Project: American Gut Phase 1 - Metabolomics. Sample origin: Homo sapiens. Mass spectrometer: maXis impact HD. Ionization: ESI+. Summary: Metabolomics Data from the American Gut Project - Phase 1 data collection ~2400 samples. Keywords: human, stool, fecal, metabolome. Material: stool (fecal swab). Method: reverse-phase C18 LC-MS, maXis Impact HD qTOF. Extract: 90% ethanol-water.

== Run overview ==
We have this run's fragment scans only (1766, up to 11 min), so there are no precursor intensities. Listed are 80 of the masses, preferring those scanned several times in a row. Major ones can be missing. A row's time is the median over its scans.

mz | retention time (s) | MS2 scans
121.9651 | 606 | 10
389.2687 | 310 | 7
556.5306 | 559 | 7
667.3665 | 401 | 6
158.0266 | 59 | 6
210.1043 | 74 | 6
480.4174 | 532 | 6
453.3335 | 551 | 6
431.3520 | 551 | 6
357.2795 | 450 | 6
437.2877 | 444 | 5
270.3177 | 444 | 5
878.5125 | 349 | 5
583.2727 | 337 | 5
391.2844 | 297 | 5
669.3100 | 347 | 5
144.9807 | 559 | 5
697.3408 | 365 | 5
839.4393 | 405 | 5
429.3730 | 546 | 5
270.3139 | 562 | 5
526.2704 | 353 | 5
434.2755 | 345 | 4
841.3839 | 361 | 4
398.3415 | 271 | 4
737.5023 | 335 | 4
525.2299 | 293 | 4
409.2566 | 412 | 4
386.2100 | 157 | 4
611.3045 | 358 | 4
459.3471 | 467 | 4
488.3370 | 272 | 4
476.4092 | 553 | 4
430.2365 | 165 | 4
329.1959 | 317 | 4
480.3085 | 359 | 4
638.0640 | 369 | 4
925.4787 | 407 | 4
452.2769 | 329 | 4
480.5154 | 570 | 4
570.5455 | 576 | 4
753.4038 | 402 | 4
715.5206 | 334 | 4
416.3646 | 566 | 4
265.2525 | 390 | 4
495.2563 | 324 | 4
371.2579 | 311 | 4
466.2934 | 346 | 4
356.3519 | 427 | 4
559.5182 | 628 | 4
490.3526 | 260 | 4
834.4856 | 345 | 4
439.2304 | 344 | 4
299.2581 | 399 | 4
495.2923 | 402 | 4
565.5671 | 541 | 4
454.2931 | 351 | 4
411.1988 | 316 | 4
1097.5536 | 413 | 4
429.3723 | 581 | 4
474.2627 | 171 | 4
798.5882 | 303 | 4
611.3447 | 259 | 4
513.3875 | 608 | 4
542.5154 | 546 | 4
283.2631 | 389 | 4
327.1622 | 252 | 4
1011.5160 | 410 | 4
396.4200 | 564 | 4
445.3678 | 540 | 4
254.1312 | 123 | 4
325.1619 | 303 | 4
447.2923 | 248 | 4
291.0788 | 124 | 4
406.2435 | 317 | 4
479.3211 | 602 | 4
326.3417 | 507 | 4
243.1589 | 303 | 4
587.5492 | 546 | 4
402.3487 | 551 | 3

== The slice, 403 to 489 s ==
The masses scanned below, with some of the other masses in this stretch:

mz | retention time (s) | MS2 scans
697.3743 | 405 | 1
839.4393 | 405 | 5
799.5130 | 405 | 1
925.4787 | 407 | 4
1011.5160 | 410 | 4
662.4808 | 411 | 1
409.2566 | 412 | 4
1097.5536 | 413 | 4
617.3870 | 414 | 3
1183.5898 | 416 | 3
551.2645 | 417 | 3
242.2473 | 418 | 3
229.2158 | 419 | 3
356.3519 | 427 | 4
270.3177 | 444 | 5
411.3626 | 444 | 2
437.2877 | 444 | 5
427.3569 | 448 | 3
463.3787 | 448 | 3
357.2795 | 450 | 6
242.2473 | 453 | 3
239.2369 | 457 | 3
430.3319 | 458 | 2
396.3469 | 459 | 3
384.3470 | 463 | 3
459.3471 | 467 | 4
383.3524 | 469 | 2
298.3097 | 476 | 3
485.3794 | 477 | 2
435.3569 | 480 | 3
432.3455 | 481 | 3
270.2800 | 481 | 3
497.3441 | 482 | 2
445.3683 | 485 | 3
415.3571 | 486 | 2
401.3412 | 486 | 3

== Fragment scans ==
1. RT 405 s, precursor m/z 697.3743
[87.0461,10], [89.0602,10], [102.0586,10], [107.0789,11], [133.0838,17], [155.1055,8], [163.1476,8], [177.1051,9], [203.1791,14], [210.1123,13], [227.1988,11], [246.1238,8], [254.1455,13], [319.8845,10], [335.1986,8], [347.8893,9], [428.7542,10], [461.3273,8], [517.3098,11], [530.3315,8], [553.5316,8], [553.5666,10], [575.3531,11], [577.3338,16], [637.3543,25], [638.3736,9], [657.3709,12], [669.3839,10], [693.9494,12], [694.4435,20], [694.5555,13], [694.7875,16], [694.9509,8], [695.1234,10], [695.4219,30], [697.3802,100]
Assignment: Neutral losses: C6H12O6 to 517.3098. Fragments with one fitting formula: 163.1476 C12H19+.

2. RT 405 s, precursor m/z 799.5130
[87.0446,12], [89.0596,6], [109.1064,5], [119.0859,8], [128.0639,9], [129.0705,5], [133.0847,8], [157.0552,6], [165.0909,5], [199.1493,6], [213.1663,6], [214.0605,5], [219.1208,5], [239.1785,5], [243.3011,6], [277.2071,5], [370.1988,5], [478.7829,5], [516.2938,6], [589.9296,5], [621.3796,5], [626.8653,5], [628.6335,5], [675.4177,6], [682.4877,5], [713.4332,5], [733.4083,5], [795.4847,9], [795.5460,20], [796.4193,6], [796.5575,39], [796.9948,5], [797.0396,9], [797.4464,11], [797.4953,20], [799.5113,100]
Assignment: Fragments with one fitting formula: 165.0909 C10H13O2+, 119.0859 C9H11+, 89.0596 C4H9O2+. Often a marker: 89.0596 (polyethylene glycol unit); isomers are possible.

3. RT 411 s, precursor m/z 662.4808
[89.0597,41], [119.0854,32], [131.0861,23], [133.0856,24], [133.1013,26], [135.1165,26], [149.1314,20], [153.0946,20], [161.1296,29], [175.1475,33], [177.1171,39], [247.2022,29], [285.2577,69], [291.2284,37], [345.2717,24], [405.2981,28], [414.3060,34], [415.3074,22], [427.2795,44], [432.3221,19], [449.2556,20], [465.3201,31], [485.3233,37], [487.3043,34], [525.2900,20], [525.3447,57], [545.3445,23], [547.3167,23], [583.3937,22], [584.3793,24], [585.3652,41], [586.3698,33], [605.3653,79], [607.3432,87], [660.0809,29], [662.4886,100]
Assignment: Fragments with one fitting formula: 149.1314 C11H17+, 135.1165 C10H15+, 133.1013 C10H13+, 133.0856 C6H13O3+, 119.0854 C9H11+, 89.0597 C4H9O2+. Often a marker: 133.0856 (polyethylene glycol unit), 89.0597 (polyethylene glycol unit); isomers are possible.

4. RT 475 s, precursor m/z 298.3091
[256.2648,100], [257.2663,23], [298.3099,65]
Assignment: Ion formula probably C19H40NO+.

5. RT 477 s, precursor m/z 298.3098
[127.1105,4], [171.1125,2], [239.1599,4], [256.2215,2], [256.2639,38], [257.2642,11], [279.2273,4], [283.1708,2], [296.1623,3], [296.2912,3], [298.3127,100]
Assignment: Tentative formulas, best first: C19H40NO+ 0.22.

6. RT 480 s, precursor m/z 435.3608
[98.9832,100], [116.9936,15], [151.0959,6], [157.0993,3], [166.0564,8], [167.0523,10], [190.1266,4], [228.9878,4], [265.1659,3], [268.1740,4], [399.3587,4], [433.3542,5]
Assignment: [M+H]+ of C24H51O4P; best candidate, uncertain: Tris(2-ethylhexyl)phosphate, CCCCC(CC)COP(=O)(OCC(CC)CCCC)OCC(CC)CCCC. Estimated probability 0.65. Class: Organic phosphoric acids and derivatives.
Fragment ions: 98.9832: H4O4P+
Chance of each structure for C24H51O4P [M+H]+: 0.65 Tris(2-ethylhexyl)phosphate, CCCCC(CC)COP(=O)(OCC(CC)CCCC)OCC(CC)CCCC; 0.05 dodecyl dihexyl phosphate, CCCCCCCCCCCCOP(=O)(OCCCCCC)OCCCCCC; 0.30 something else

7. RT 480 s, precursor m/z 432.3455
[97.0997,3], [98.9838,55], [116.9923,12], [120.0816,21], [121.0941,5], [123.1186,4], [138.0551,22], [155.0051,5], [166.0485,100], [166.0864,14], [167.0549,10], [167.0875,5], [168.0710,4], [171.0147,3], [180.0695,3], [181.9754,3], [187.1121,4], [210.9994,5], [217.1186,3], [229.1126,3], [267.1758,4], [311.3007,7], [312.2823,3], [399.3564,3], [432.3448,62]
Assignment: C27H46NO3+; most likely C27H45NO3 as [M+H]+. No structure assigned. A better scan would help confirm this. Estimated probability 0.89.
Fragment ions: 138.0551: C7H8NO2+; 166.0485: C8H8NO3+; 166.0864: C9H12NO2+; 432.3448: precursor
Chance of each structure for C27H45NO3 [M+H]+: 0.09 Cc1cc(O)c(N=O)c2c1OC(C)(CCCC(C)CCCC(C)CCCC(C)C)CC2; 0.03 N-Stearoyl phenylalanine, CCCCCCCCCCCCCCCCCC(=O)NC(Cc1ccccc1)C(=O)O; 0.88 something else

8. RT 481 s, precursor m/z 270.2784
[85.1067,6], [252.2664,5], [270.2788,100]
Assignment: Ion formula probably C17H36NO+. A better scan would help confirm this.

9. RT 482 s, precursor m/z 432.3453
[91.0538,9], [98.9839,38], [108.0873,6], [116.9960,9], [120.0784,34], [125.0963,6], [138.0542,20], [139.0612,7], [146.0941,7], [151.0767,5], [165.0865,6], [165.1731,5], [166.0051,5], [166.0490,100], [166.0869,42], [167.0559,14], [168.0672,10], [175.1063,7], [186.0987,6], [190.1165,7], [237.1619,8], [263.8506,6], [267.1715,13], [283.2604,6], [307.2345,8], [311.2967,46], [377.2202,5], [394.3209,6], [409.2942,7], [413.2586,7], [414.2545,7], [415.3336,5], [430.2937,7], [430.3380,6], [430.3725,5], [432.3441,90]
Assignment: Ion formula C27H46NO3+; adduct and structure open. A better scan would help confirm this.

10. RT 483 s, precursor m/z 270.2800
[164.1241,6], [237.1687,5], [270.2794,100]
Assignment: Ion formula C17H36NO+; adduct and structure open. A better scan would help confirm this.

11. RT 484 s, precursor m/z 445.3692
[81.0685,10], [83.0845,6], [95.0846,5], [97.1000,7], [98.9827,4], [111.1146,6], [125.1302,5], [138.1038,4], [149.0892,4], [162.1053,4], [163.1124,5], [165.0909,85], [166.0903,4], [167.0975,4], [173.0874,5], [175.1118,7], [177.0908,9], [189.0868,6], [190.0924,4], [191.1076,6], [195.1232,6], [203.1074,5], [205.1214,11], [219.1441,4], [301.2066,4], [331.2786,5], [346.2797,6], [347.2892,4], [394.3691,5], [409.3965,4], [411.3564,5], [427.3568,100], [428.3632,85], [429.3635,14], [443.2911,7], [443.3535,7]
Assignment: C29H49O3+; most likely C29H48O3 as [M+H]+. No structure assigned. Estimated probability 0.82. Class: Prenol lipids.
Fragment ions: 83.0845: C6H11+; 95.0846: C7H11+; 97.1000: C7H13+; 165.0909: C10H13O2+; 175.1118: C12H15O+; 177.0908: C11H13O2+; 205.1214: C13H17O2+; 427.3568: C29H47O2+ loss of H2O; 428.3632: C29H48O2+•
Chance of each structure for C29H48O3 [M+H]+: 0.04 Cc1c(C)c2c(c(C)c1O)CC(=O)C(C)(CCCC(C)CCCC(C)CCCC(C)C)O2; 0.03 Cc1c(C)c2c(c(C)c1O)CCC(C)(CCCC(C)CCCC(C)CCCC(C)C=O)O2 (in silico); 0.03 Cc1c(C)c2c(c(C)c1O)CCC(C)(CCCC(C)CCCC(C)CCCC1(C)CO1)O2 (in silico); 0.90 something else

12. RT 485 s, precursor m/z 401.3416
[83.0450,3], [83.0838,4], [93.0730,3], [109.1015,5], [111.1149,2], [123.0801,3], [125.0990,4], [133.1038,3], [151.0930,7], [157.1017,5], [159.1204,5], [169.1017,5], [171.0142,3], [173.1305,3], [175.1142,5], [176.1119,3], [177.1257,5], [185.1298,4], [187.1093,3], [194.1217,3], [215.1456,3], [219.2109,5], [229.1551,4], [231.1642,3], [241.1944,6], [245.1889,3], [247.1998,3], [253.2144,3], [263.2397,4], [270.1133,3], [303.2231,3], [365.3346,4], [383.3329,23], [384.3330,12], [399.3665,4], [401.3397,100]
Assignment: Ion formula probably C27H45O2+.

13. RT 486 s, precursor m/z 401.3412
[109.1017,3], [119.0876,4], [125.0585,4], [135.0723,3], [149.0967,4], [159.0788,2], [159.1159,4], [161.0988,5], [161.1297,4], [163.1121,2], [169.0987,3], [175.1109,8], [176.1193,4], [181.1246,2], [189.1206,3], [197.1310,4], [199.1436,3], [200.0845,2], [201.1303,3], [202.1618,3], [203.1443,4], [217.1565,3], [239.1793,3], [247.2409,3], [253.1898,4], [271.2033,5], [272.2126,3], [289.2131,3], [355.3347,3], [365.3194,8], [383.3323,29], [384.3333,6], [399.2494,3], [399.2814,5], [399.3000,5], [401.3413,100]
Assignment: Ion formula C27H45O2+; adduct and structure open.

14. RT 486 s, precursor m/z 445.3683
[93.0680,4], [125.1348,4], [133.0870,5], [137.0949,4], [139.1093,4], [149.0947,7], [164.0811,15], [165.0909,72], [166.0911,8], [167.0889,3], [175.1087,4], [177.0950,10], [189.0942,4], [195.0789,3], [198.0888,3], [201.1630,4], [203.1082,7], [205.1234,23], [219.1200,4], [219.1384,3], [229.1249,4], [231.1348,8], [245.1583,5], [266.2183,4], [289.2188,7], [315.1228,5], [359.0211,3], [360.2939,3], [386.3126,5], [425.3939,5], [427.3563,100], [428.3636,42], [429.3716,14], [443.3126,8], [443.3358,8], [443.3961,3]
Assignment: C29H49O3+; most likely C29H48O3 as [M+H]+. No structure assigned. A better scan would help confirm this. Estimated probability 0.74.
Fragment ions: 137.0949: C9H13O+; 165.0909: C10H13O2+; 427.3563: C29H47O2+ loss of H2O; 428.3636: C29H48O2+•

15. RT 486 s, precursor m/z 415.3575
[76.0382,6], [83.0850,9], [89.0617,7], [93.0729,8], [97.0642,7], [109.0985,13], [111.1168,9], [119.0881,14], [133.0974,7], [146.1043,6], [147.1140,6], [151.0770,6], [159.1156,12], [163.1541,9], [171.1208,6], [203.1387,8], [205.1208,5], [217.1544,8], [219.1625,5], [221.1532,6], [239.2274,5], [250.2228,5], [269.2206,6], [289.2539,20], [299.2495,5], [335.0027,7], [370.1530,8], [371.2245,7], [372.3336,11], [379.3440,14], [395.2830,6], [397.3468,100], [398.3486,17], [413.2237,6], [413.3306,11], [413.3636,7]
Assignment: Ion formula probably C28H47O2+. Estimated probability 0.83.
Fragment ions: 83.0850: C6H11+; 97.0642: C6H9O+; 111.1168: C8H15+; 159.1156: C12H15+; 205.1208: C13H17O2+; 221.1532: C14H21O2+ loss of C14H26; 397.3468: C28H45O+ loss of H2O
Chance of each structure for C28H46O2 [M+H]+: 0.14 zymosterol intermediate 1a, CC(C)=CCCC(C)C1CCC2C3=C(CCC21C)C1(C)CCC(O)C(CO)C1CC3; 0.13 4alpha-formyl-5alpha-cholest-7-en-3beta-ol, CC(C)CCCC(C)C1CCC2C3=CCC4C(C=O)C(O)CCC4(C)C3CCC21C; 0.04 Stenocereol, CC(C)=CCCC(C)C1CCC2(C)C3=C(CCC12C)C1(C)CCC(O)CC1C(O)C3; 0.69 something else

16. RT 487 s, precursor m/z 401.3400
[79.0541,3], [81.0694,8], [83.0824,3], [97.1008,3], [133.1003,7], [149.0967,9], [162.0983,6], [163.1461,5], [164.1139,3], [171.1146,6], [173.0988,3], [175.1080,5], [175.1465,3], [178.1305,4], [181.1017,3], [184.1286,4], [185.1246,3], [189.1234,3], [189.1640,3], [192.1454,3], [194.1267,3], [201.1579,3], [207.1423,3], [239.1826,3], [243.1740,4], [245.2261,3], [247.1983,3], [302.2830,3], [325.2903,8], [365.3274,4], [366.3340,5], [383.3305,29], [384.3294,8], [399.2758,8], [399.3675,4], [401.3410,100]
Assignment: Ion formula probably C27H45O2+.

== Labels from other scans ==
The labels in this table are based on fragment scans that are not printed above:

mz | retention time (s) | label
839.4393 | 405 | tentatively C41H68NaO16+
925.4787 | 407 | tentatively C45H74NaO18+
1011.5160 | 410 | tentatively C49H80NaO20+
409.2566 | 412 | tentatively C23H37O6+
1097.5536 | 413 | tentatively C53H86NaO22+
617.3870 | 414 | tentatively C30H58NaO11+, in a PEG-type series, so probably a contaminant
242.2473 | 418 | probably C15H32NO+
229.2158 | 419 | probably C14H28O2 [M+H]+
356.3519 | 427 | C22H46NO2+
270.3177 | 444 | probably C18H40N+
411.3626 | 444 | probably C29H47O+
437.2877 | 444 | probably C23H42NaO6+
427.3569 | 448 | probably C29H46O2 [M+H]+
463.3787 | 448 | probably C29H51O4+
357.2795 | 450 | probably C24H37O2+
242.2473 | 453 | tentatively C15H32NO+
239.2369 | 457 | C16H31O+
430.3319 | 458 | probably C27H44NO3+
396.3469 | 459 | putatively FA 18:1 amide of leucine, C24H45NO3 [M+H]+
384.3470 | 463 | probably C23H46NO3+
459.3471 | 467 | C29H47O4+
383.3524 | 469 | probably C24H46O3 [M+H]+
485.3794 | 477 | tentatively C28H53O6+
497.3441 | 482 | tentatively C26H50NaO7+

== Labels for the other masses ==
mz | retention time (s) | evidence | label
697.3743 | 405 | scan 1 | unlabelled
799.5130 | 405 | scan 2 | unlabelled
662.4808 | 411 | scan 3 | unlabelled
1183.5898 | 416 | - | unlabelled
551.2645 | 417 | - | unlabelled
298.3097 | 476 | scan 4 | tentatively C19H40NO+
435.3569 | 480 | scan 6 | tentatively Tris(2-ethylhexyl)phosphate, C24H51O4P [M+H]+, usually a lab contaminant
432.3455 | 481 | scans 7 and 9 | probably C27H45NO3 [M+H]+
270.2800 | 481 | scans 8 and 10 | tentatively C17H36NO+
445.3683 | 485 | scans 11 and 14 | probably C29H48O3 [M+H]+
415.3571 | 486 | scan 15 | tentatively C28H47O2+
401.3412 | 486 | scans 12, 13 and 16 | tentatively C27H45O2+